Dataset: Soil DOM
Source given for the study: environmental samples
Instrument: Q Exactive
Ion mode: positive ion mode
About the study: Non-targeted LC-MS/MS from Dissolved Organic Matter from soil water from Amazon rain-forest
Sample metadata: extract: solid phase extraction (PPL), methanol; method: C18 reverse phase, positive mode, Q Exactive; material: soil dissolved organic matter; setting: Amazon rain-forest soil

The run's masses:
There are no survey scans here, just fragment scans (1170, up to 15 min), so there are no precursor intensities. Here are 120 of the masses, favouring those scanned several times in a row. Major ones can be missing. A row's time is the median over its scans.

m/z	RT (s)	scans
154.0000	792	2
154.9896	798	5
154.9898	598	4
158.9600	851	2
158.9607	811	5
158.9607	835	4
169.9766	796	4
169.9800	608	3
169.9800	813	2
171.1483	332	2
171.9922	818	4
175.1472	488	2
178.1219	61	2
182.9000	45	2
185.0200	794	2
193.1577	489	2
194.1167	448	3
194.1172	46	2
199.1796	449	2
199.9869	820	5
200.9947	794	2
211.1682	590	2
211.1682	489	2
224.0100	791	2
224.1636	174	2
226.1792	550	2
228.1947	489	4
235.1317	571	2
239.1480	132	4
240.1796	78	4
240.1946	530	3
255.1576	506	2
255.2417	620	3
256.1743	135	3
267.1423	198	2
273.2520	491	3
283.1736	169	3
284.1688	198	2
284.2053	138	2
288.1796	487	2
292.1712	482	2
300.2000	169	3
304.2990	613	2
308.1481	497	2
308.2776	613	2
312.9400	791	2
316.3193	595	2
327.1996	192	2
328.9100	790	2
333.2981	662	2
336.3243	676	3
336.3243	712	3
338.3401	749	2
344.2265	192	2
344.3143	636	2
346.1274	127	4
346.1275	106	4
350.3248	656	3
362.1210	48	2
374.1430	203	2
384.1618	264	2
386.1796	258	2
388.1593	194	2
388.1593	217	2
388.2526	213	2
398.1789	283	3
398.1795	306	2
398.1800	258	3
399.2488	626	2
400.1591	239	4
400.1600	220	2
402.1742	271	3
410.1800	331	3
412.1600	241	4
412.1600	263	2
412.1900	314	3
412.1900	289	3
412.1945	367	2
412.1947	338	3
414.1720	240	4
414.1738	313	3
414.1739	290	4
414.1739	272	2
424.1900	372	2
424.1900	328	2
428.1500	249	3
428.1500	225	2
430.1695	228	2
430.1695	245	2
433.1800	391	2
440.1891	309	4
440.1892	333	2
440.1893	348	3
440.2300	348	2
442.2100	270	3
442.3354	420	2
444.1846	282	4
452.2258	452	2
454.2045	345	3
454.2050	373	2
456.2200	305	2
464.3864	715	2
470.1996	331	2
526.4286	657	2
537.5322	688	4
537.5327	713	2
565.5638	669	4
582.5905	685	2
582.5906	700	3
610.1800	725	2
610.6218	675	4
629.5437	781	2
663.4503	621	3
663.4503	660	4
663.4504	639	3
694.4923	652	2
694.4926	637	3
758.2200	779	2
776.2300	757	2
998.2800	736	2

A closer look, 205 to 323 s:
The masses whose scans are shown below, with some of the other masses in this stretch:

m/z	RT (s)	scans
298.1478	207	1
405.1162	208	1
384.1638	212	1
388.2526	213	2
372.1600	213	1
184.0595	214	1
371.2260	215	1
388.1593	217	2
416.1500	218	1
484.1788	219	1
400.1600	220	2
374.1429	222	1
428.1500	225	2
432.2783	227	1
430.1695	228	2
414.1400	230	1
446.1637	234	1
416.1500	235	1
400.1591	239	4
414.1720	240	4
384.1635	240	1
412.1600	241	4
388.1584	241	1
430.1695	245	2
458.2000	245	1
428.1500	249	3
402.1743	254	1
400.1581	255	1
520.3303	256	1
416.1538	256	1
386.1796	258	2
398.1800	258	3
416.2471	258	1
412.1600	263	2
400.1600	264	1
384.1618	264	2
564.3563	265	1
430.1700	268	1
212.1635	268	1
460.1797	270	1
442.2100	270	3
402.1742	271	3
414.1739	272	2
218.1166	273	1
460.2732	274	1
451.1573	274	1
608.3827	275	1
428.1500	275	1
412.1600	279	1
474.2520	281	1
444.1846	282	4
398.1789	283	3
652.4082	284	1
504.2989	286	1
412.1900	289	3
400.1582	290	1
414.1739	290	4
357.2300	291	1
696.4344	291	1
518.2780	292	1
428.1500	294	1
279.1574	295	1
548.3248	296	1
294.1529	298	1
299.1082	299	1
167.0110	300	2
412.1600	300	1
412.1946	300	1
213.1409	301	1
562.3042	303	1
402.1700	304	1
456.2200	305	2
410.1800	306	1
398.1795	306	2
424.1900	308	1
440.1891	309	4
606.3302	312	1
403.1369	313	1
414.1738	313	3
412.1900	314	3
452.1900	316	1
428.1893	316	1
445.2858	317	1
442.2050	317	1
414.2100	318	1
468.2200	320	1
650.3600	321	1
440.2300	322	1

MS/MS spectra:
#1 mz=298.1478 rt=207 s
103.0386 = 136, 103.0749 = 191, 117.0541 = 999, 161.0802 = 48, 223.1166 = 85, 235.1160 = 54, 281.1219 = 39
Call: Ion formula C11H24NO8+; adduct and structure open. (p = 1.00). Likely class: Carboxylic acids and derivatives.
Peak assignments: 235.1160 = C10H19O6+; 223.1166 = C9H19O6+; 161.0802 = C7H13O4+; 117.0541 = C5H9O3+; 103.0749 = C5H11O2+; 103.0386 = C4H7O3+

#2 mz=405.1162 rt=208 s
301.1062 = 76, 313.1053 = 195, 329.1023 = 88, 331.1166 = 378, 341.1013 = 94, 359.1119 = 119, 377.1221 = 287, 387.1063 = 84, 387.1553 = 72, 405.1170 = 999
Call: Likely formula C20H20O9 ([M+H]+, ion C20H21O9+). (p = 0.72).
Peak assignments: 405.1170 = C20H21O9+ precursor; 387.1063 = C20H19O8+; 377.1221 = C19H21O8+; 359.1119 = C19H19O7+; 341.1013 = C19H17O6+; 331.1166 = C18H19O6+; 313.1053 = C18H17O5+; 301.1062 = C17H17O5+
Structure candidates for C20H20O9 [M+H]+, most likely first: 0.07 CC1=C2C(=CC34C5OC(=O)C23OC2OC(=O)C(O)C24C(C(C)(C)C)C5O)OC1=O; 0.05 Peniciphenalenin B, COC(=O)C1(O)OC(=O)C2=C3OC(C)C(C)(C)C3(O)C(=O)c3c(C)cc(O)c1c32; 0.88 not listed

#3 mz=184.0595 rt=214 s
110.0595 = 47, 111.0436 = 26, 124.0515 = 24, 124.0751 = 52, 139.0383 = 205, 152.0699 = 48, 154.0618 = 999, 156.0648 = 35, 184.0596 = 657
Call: Tentative composition C8H10NO4+.

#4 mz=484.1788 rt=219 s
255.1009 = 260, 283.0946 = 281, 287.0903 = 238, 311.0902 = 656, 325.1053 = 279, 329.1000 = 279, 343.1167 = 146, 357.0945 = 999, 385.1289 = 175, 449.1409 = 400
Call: Ion formula C22H30NO11+; adduct and structure open. (p = 0.91).
Peak assignments: 449.1409 = C22H25O10+; 357.0945 = C19H17O7+; 343.1167 = C19H19O6+; 325.1053 = C19H17O5+; 287.0903 = C16H15O5+; 255.1009 = C16H15O3+

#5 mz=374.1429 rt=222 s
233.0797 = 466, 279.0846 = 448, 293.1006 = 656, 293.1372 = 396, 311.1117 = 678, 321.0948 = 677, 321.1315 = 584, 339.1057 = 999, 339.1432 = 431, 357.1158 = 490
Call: Likely formula C16H20O9 ([M+NH4]+, ion C16H24NO9+). (p = 0.95).
Peak assignments: 357.1158 = C16H21O9+; 339.1057 = C16H19O8+; 321.0948 = C16H17O7+; 311.1117 = C15H19O7+; 293.1006 = C15H17O6+; 279.0846 = C14H15O6+; 233.0797 = C13H13O4+

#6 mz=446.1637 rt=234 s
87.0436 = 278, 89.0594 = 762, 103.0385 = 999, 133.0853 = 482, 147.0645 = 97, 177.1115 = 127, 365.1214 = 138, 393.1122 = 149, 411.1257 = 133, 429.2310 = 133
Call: Likely formula C19H24O11 ([M+NH4]+, ion C19H28NO11+). (p = 0.88).
Peak assignments: 411.1257 = C19H23O10+; 365.1214 = C18H21O8+; 177.1115 = C8H17O4+; 147.0645 = C6H11O4+; 133.0853 = C6H13O3+; 103.0385 = C4H7O3+; 89.0594 = C4H9O2+; 87.0436 = C4H7O2+

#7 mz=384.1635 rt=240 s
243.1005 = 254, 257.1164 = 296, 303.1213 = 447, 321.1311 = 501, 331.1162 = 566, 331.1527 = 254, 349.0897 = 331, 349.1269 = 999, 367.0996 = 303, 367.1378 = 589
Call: Likely formula C18H22O8 ([M+NH4]+, ion C18H26NO8+). (p = 0.98).
Peak assignments: 367.1378 = C18H23O8+; 349.1269 = C18H21O7+; 331.1162 = C18H19O6+; 321.1311 = C17H21O6+; 303.1213 = C17H19O5+; 257.1164 = C16H17O3+; 243.1005 = C15H15O3+

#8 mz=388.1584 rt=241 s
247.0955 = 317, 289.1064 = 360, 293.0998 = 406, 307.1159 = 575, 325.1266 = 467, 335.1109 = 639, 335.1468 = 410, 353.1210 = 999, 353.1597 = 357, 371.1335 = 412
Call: Likely formula C17H22O9 ([M+NH4]+, ion C17H26NO9+). (p = 0.95).
Peak assignments: 371.1335 = C17H23O9+; 353.1210 = C17H21O8+; 335.1109 = C17H19O7+; 325.1266 = C16H21O7+; 307.1159 = C16H19O6+; 293.0998 = C15H17O6+; 289.1064 = C16H17O5+; 247.0955 = C14H15O4+

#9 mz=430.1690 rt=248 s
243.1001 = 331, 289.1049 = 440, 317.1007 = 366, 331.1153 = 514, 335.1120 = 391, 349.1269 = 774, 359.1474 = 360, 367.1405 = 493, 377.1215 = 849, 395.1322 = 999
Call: Likely formula C19H24O10 ([M+NH4]+, ion C19H28NO10+). (p = 0.93).
Peak assignments: 395.1322 = C19H23O9+; 377.1215 = C19H21O8+; 349.1269 = C18H21O7+; 335.1120 = C17H19O7+; 331.1153 = C18H19O6+; 317.1007 = C17H17O6+; 289.1049 = C16H17O5+

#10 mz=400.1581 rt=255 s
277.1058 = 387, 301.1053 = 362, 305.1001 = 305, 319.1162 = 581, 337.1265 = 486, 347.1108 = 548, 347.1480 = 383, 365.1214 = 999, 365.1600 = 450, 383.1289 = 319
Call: Likely formula C18H22O9 ([M+NH4]+, ion C18H26NO9+). (p = 0.97).
Peak assignments: 365.1214 = C18H21O8+; 347.1108 = C18H19O7+; 337.1265 = C17H21O7+; 319.1162 = C17H19O6+; 305.1001 = C16H17O6+; 301.1053 = C17H17O5+; 277.1058 = C15H17O5+

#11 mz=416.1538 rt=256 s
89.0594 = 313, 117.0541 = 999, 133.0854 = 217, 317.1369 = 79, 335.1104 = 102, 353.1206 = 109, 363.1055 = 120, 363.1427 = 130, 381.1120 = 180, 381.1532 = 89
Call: Likely formula C18H22O10 ([M+NH4]+, ion C18H26NO10+). (p = 0.83).
Peak assignments: 363.1055 = C18H19O8+; 353.1206 = C17H21O8+; 335.1104 = C17H19O7+; 133.0854 = C6H13O3+; 117.0541 = C5H9O3+; 89.0594 = C4H9O2+

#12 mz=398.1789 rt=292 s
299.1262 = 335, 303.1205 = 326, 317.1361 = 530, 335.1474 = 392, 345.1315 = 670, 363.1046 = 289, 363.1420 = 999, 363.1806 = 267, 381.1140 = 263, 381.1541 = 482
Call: Likely formula C19H24O8 ([M+NH4]+, ion C19H28NO8+). (p = 0.95).
Peak assignments: 381.1541 = C19H25O8+; 363.1420 = C19H23O7+; 345.1315 = C19H21O6+; 335.1474 = C18H23O6+; 317.1361 = C18H21O5+; 303.1205 = C17H19O5+; 299.1262 = C18H19O4+

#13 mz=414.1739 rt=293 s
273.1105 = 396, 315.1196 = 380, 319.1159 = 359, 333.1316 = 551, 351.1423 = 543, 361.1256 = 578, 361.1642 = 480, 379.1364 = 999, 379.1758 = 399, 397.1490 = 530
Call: Likely formula C19H24O9 ([M+NH4]+, ion C19H28NO9+). (p = 0.96).
Peak assignments: 397.1490 = C19H25O9+; 379.1364 = C19H23O8+; 361.1256 = C19H21O7+; 351.1423 = C18H23O7+; 333.1316 = C18H21O6+; 319.1159 = C17H19O6+; 273.1105 = C16H17O4+

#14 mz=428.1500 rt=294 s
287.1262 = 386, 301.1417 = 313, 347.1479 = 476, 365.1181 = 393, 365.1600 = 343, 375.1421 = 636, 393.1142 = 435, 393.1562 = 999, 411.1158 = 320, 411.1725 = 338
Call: Precursor loses H2O + NH3 to 393.1142. No confident formula. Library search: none.

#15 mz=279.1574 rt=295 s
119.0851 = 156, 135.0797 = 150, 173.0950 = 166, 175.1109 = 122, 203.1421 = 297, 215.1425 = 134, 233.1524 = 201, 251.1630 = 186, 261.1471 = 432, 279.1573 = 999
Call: Likely formula C16H22O4 ([M+H]+, ion C16H23O4+). (p = 0.72).
Peak assignments: 279.1573 = C16H23O4+ precursor; 261.1471 = C16H21O3+; 251.1630 = C15H23O3+; 233.1524 = C15H21O2+; 215.1425 = C15H19O+; 203.1421 = C14H19O+; 175.1109 = C12H15O+; 173.0950 = C12H13O+; 135.0797 = C9H11O+; 119.0851 = C9H11+

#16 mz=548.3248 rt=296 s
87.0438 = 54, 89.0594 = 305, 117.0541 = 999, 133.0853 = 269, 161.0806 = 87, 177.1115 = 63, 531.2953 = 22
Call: Likely COC(=O)COCCOCCOCCOCCOCCOCCOCCOCCOCCOCCO (C23H46O13, [M+NH4]+). (p = 0.73). Likely class: Carboxylic acids and derivatives.
Peak assignments: 177.1115 = C8H17O4+ (*CCOCCOCCOCCO); 161.0806 = C7H13O4+; 133.0853 = C6H13O3+ (*CCOCCOCCO); 117.0541 = C5H9O3+; 89.0594 = C4H9O2+ (*CCOCCO); 87.0438 = C4H7O2+
Structure candidates for C23H46O13 [M+NH4]+, most likely first: 0.73 COC(=O)COCCOCCOCCOCCOCCOCCOCCOCCOCCOCCO; 0.04 O=C(O)CCOCCOCCOCCOCCOCCOCCOCCOCCOCCOCCO; 0.23 not listed

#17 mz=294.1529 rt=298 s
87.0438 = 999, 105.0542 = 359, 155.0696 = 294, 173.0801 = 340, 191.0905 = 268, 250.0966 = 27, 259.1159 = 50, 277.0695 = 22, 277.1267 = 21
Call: Tentatively 3R-[3R-(3R-Hydroxybutyryloxy)-butyryloxy)buteric acid, CC(O)CC(=O)OC(C)CC(=O)OC(C)CC(=O)O (C12H20O7, [M+NH4]+). (p = 0.70).
Peak assignments: 259.1159 = C12H19O6+; 191.0905 = C8H15O5+; 173.0801 = C8H13O4+; 155.0696 = C8H11O3+; 105.0542 = C4H9O3+; 87.0438 = C4H7O2+
Structure candidates for C12H20O7 [M+NH4]+, most likely first: 0.70 3R-[3R-(3R-Hydroxybutyryloxy)-butyryloxy)buteric acid, CC(O)CC(=O)OC(C)CC(=O)OC(C)CC(=O)O; 0.30 not listed

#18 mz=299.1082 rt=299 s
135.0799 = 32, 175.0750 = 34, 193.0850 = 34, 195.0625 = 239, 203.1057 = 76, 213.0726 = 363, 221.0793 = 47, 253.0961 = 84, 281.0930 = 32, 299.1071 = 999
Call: Elutes with scan 17, and together they fit one molecule, C12H20O7, as [M+NH4]+ there and [M+Na]+ here. So this ion is probably C12H20NaO7+.
Peak assignments: 299.1071 = C12H20NaO7+ precursor; 221.0793 = C12H13O4+; 213.0726 = C8H14NaO5+; 195.0625 = C8H12NaO4+; 193.0850 = C11H13O3+; 175.0750 = C11H11O2+; 135.0799 = C9H11O+

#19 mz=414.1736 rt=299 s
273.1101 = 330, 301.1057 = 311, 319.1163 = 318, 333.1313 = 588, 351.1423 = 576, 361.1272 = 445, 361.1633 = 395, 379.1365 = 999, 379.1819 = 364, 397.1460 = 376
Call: Likely formula C19H24O9 ([M+NH4]+, ion C19H28NO9+). (p = 0.97).
Peak assignments: 397.1460 = C19H25O9+; 379.1365 = C19H23O8+; 361.1272 = C19H21O7+; 351.1423 = C18H23O7+; 333.1313 = C18H21O6+; 319.1163 = C17H19O6+; 301.1057 = C17H17O5+; 273.1101 = C16H17O4+

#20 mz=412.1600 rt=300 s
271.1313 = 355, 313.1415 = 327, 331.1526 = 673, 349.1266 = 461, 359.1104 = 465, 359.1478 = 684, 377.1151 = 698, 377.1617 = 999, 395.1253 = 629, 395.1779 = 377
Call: Likely formula C19H22O9 ([M+NH4]+, ion C19H26NO9+). (p = 0.89).
Peak assignments: 359.1104 = C19H19O7+; 349.1266 = C18H21O7+; 271.1313 = C17H19O3+

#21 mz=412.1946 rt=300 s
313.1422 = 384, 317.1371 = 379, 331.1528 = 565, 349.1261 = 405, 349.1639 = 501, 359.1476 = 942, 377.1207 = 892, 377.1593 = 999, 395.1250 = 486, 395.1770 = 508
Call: Likely formula C20H26O8 ([M+NH4]+, ion C20H30NO8+). (p = 0.94).
Peak assignments: 377.1593 = C20H25O7+; 359.1476 = C20H23O6+; 349.1639 = C19H25O6+; 349.1261 = C18H21O7+; 331.1528 = C19H23O5+; 317.1371 = C18H21O5+; 313.1422 = C19H21O4+

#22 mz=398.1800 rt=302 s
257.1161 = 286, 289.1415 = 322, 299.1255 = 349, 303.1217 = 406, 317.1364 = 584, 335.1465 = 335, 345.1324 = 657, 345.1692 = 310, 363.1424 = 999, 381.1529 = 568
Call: Likely formula C19H24O8 ([M+NH4]+, ion C19H28NO8+). (p = 0.96).
Peak assignments: 381.1529 = C19H25O8+; 363.1424 = C19H23O7+; 345.1324 = C19H21O6+; 335.1465 = C18H23O6+; 317.1364 = C18H21O5+; 303.1217 = C17H19O5+; 299.1255 = C18H19O4+; 289.1415 = C17H21O4+; 257.1161 = C16H17O3+

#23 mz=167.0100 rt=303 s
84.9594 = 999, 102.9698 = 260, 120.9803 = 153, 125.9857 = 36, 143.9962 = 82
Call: Reads as calcium adduct ion (CaC3H8N2O2Na+). (p = 0.86)

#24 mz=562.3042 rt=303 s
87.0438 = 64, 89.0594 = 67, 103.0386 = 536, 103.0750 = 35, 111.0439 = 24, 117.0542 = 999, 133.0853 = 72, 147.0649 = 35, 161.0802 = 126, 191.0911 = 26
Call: Tentatively COC(=O)COCCOCCOCCOCCOCCOCCOCCOCCOCCOCC(=O)O (C23H44O14, [M+NH4]+). (p = 0.62).
Peak assignments: 161.0802 = C7H13O4+; 133.0853 = C6H13O3+; 117.0542 = C5H9O3+; 103.0386 = C4H7O3+; 89.0594 = C4H9O2+; 87.0438 = C4H7O2+
Structure candidates for C23H44O14 [M+NH4]+, most likely first: 0.62 COC(=O)COCCOCCOCCOCCOCCOCCOCCOCCOCCOCC(=O)O; 0.38 not listed

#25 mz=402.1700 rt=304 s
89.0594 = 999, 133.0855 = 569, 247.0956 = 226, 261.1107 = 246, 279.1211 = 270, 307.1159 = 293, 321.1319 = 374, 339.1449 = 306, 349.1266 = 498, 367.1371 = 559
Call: Reads as calcium adduct ion (CaC13H34N2O7S+). A better scan would help confirm this. (p = 0.67)

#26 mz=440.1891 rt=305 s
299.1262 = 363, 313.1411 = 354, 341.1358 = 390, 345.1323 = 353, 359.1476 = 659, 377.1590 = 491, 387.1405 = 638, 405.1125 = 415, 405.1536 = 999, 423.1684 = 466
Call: Likely formula C21H26O9 ([M+NH4]+, ion C21H30NO9+). (p = 0.93).
Peak assignments: 405.1536 = C21H25O8+; 377.1590 = C20H25O7+; 359.1476 = C20H23O6+; 345.1323 = C19H21O6+; 341.1358 = C20H21O5+; 313.1411 = C19H21O4+; 299.1262 = C18H19O4+

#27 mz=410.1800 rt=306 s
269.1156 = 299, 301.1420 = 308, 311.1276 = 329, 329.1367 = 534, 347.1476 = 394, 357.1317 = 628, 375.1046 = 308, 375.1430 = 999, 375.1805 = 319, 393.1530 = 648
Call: Likely formula C20H24O8 ([M+NH4]+, ion C20H28NO8+). (p = 0.92).
Peak assignments: 393.1530 = C20H25O8+; 375.1430 = C20H23O7+; 357.1317 = C20H21O6+; 347.1476 = C19H23O6+; 329.1367 = C19H21O5+; 311.1276 = C19H19O4+; 301.1420 = C18H21O4+; 269.1156 = C17H17O3+

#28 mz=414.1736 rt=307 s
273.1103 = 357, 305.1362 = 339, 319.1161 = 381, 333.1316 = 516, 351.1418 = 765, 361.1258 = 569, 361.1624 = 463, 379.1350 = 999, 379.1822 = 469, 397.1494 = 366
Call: Likely formula C19H24O9 ([M+NH4]+, ion C19H28NO9+). A better scan would help confirm this. (p = 0.92).
Peak assignments: 361.1258 = C19H21O7+; 351.1418 = C18H23O7+; 333.1316 = C18H21O6+; 319.1161 = C17H19O6+; 305.1362 = C17H21O5+; 273.1103 = C16H17O4+

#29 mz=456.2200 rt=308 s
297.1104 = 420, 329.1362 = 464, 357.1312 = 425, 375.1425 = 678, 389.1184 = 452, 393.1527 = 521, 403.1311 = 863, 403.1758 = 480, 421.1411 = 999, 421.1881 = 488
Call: Likely formula C22H30O9 ([M+NH4]+, ion C22H34NO9+).

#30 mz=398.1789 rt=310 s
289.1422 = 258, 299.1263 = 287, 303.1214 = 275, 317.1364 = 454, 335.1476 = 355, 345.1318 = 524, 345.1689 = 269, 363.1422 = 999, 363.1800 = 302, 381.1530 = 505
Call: Likely formula C19H24O8 ([M+NH4]+, ion C19H28NO8+). (p = 0.95).
Peak assignments: 381.1530 = C19H25O8+; 363.1422 = C19H23O7+; 345.1318 = C19H21O6+; 335.1476 = C18H23O6+; 317.1364 = C18H21O5+; 303.1214 = C17H19O5+; 299.1263 = C18H19O4+; 289.1422 = C17H21O4+

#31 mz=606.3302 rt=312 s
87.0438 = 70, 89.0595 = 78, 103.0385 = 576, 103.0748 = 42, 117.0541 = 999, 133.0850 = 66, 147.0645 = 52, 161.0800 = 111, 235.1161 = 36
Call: Likely COC(=O)COCCOCCOCCOCCOCCOCCOCCOCCOCCOCCOCC(=O)O (C25H48O15, [M+NH4]+). (p = 0.71).
Peak assignments: 161.0800 = C7H13O4+ (*CCOCCOCC(=O)OC); 147.0645 = C6H11O4+; 133.0850 = C6H13O3+; 117.0541 = C5H9O3+ (*CCOCC(=O)OC); 103.0748 = C5H11O2+; 103.0385 = C4H7O3+; 89.0595 = C4H9O2+; 87.0438 = C4H7O2+
Structure candidates for C25H48O15 [M+NH4]+, most likely first: 0.71 COC(=O)COCCOCCOCCOCCOCCOCCOCCOCCOCCOCCOCC(=O)O; 0.29 not listed

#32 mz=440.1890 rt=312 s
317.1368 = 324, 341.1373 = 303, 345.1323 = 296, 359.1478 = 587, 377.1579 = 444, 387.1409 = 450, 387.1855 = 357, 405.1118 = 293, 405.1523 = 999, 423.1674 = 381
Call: Ion formula C21H30NO9+; adduct and structure open. (p = 0.99).
Peak assignments: 405.1523 = C21H25O8+; 387.1855 = C18H29NO8+•; 387.1409 = C21H23O7+; 377.1579 = C20H25O7+; 359.1478 = C20H23O6+; 345.1323 = C19H21O6+; 341.1373 = C20H21O5+; 317.1368 = C18H21O5+

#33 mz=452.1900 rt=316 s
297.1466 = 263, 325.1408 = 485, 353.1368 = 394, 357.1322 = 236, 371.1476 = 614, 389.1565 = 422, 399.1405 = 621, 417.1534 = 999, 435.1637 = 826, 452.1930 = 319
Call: Likely formula C22H26O9 ([M+NH4]+, ion C22H30NO9+). (p = 0.96).
Peak assignments: 452.1930 = C22H30NO9+ precursor; 435.1637 = C22H27O9+; 417.1534 = C22H25O8+; 399.1405 = C22H23O7+; 389.1565 = C21H25O7+; 371.1476 = C21H23O6+; 357.1322 = C20H21O6+; 353.1368 = C21H21O5+; 325.1408 = C20H21O4+; 297.1466 = C19H21O3+

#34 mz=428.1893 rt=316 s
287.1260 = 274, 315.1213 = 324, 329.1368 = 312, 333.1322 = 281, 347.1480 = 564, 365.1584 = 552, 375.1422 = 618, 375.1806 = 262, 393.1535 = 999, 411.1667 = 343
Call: Likely formula C20H26O9 ([M+NH4]+, ion C20H30NO9+). (p = 0.94).
Peak assignments: 393.1535 = C20H25O8+; 375.1422 = C20H23O7+; 365.1584 = C19H25O7+; 347.1480 = C19H23O6+; 333.1322 = C18H21O6+; 329.1368 = C19H21O5+; 315.1213 = C18H19O5+; 287.1260 = C17H19O4+

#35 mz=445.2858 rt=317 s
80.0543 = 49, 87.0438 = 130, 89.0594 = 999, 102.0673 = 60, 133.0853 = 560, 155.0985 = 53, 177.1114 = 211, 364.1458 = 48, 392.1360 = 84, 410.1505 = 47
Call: Small ions: 133.0853 C6H13O3+, 89.0594 C4H9O2+, 87.0438 C4H7O2+. No confident formula. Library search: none.

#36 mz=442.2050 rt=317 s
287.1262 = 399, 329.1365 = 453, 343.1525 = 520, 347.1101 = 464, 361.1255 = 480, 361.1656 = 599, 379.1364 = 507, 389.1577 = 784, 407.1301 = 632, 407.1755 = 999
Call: Likely formula C21H28O9 ([M+NH4]+, ion C21H32NO9+). (p = 0.94).
Peak assignments: 389.1577 = C21H25O7+; 379.1364 = C19H23O8+; 361.1255 = C19H21O7+; 347.1101 = C18H19O7+; 343.1525 = C20H23O5+; 329.1365 = C19H21O5+

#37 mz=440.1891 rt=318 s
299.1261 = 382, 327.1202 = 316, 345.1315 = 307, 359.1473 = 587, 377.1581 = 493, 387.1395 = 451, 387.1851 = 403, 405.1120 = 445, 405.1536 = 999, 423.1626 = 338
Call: Likely formula C21H26O9 ([M+NH4]+, ion C21H30NO9+). (p = 0.93).
Peak assignments: 423.1626 = C21H27O9+; 405.1536 = C21H25O8+; 377.1581 = C20H25O7+; 359.1473 = C20H23O6+; 345.1315 = C19H21O6+; 327.1202 = C19H19O5+; 299.1261 = C18H19O4+

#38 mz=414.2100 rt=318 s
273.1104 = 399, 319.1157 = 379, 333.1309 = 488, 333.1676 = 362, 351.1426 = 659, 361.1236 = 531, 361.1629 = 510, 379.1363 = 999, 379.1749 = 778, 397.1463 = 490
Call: Likely formula C20H28O8 ([M+NH4]+, ion C20H32NO8+). (p = 0.96).
Peak assignments: 379.1749 = C20H27O7+; 361.1629 = C20H25O6+; 351.1426 = C18H23O7+; 333.1676 = C19H25O5+; 333.1309 = C18H21O6+; 319.1157 = C17H19O6+

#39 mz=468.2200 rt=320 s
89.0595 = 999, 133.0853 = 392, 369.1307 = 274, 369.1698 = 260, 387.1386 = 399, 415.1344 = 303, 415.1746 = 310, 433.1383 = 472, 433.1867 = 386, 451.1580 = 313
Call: Tentative composition C23H34NO9+. A better scan would help confirm this. (p = 0.73).
Peak assignments: 415.1746 = C23H27O7+; 369.1307 = C21H21O6+; 133.0853 = C6H13O3+; 89.0595 = C4H9O2+

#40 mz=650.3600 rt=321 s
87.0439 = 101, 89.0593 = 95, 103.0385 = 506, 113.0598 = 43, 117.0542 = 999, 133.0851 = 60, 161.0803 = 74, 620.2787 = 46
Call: Likely COC(=O)COCCOCCOCCOCCOCCOCCOCCOCCOCCOCCOCCOCC(=O)O (C27H52O16, [M+NH4]+). (p = 0.70).
Peak assignments: 161.0803 = C7H13O4+ (*CCOCCOCC(=O)OC); 133.0851 = C6H13O3+; 117.0542 = C5H9O3+ (*CCOCC(=O)OC); 113.0598 = C6H9O2+; 103.0385 = C4H7O3+; 89.0593 = C4H9O2+; 87.0439 = C4H7O2+
Structure candidates for C27H52O16 [M+NH4]+, most likely first: 0.70 COC(=O)COCCOCCOCCOCCOCCOCCOCCOCCOCCOCCOCCOCC(=O)O; 0.30 not listed

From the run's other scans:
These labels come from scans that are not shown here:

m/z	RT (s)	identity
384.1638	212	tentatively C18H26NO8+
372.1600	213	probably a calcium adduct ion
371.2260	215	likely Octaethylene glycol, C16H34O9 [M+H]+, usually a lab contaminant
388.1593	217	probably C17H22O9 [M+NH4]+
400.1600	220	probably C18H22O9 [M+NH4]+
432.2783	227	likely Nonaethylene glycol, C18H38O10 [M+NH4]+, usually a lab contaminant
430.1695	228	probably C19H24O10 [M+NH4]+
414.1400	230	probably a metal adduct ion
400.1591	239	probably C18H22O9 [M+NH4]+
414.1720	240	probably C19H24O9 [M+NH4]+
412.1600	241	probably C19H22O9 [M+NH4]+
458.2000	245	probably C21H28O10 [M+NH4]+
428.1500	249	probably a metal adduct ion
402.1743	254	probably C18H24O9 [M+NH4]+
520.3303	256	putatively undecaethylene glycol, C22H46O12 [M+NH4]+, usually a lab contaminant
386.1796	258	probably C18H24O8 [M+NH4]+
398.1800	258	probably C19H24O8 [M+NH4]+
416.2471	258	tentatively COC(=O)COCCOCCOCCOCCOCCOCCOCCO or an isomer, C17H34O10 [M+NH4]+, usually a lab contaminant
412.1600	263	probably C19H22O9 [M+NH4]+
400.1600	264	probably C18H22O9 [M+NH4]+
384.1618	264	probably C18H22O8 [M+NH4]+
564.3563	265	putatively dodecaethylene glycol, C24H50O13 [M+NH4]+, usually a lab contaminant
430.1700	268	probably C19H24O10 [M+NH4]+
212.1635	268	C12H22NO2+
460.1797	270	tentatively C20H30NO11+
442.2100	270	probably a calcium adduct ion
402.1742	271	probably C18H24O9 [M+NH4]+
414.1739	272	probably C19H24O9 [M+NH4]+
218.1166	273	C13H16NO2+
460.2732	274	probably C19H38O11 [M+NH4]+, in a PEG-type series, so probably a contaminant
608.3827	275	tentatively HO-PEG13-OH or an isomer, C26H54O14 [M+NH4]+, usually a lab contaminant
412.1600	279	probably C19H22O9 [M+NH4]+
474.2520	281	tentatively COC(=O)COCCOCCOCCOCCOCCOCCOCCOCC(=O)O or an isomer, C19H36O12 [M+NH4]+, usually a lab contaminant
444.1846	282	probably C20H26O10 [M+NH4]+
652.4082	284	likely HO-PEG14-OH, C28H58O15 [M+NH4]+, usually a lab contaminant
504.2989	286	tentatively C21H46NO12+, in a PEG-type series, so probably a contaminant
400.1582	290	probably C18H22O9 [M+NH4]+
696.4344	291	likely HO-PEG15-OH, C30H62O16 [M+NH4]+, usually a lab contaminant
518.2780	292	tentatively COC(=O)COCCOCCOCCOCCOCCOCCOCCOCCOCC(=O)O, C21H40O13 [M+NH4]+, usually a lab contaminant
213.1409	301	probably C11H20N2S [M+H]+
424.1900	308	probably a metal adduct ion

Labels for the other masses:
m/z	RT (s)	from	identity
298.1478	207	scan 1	C11H24NO8+
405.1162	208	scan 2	probably C20H20O9 [M+H]+
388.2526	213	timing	probably [M+NH4]+ of the molecule that gives 371.2260 (likely Octaethylene glycol), usually a lab contaminant
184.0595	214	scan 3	tentatively C8H10NO4+
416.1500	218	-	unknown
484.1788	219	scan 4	C22H30NO11+
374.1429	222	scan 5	probably C16H20O9 [M+NH4]+
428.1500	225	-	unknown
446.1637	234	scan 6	probably C19H24O11 [M+NH4]+
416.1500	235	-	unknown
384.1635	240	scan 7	probably C18H22O8 [M+NH4]+
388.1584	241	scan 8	probably C17H22O9 [M+NH4]+
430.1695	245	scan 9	probably C19H24O10 [M+NH4]+
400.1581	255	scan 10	probably C18H22O9 [M+NH4]+
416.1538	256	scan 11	probably C18H22O10 [M+NH4]+
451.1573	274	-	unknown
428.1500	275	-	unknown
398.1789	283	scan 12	probably C19H24O8 [M+NH4]+
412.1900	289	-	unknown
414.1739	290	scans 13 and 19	probably C19H24O9 [M+NH4]+
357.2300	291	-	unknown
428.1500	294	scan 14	unknown
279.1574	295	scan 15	probably C16H22O4 [M+H]+
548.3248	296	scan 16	likely COC(=O)COCCOCCOCCOCCOCCOCCOCCOCCOCCOCCO, C23H46O13 [M+NH4]+, usually a lab contaminant
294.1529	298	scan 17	tentatively 3R-[3R-(3R-Hydroxybutyryloxy)-butyryloxy)buteric acid, C12H20O7 [M+NH4]+
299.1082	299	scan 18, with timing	probably [M+Na]+ of the molecule that gives 294.1529 (C12H20O7)
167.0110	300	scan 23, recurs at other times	probably a calcium adduct ion (perhaps background, or a peak's tail)
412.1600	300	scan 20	probably C19H22O9 [M+NH4]+
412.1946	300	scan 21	probably C20H26O8 [M+NH4]+
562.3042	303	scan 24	tentatively COC(=O)COCCOCCOCCOCCOCCOCCOCCOCCOCCOCC(=O)O, C23H44O14 [M+NH4]+, usually a lab contaminant
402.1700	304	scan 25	probably a calcium adduct ion
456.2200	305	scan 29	probably C22H30O9 [M+NH4]+
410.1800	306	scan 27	probably C20H24O8 [M+NH4]+
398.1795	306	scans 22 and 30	probably C19H24O8 [M+NH4]+
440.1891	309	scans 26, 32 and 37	probably C21H26O9 [M+NH4]+
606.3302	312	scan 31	likely COC(=O)COCCOCCOCCOCCOCCOCCOCCOCCOCCOCCOCC(=O)O, C25H48O15 [M+NH4]+, usually a lab contaminant
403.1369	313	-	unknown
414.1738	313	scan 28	probably C19H24O9 [M+NH4]+
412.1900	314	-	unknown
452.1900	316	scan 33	probably C22H26O9 [M+NH4]+
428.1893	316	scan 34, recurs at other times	probably C20H26O9 [M+NH4]+ (perhaps background, or a peak's tail)
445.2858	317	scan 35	unknown
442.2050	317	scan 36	probably C21H28O9 [M+NH4]+
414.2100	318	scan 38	probably C20H28O8 [M+NH4]+
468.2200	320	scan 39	tentatively C23H34NO9+
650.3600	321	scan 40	likely COC(=O)COCCOCCOCCOCCOCCOCCOCCOCCOCCOCCOCCOCC(=O)O, C27H52O16 [M+NH4]+, usually a lab contaminant
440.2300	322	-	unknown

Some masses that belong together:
- At 215 s, 2 masses probably come from one molecule, likely Octaethylene glycol (C16H34O9), usually a lab contaminant: 371.2260 [M+H]+ and 388.2526 [M+NH4]+.
- At 298 s, 2 masses probably come from one molecule, tentatively 3R-[3R-(3R-Hydroxybutyryloxy)-butyryloxy)buteric acid (C12H20O7): 294.1529 [M+NH4]+ and 299.1082 [M+Na]+.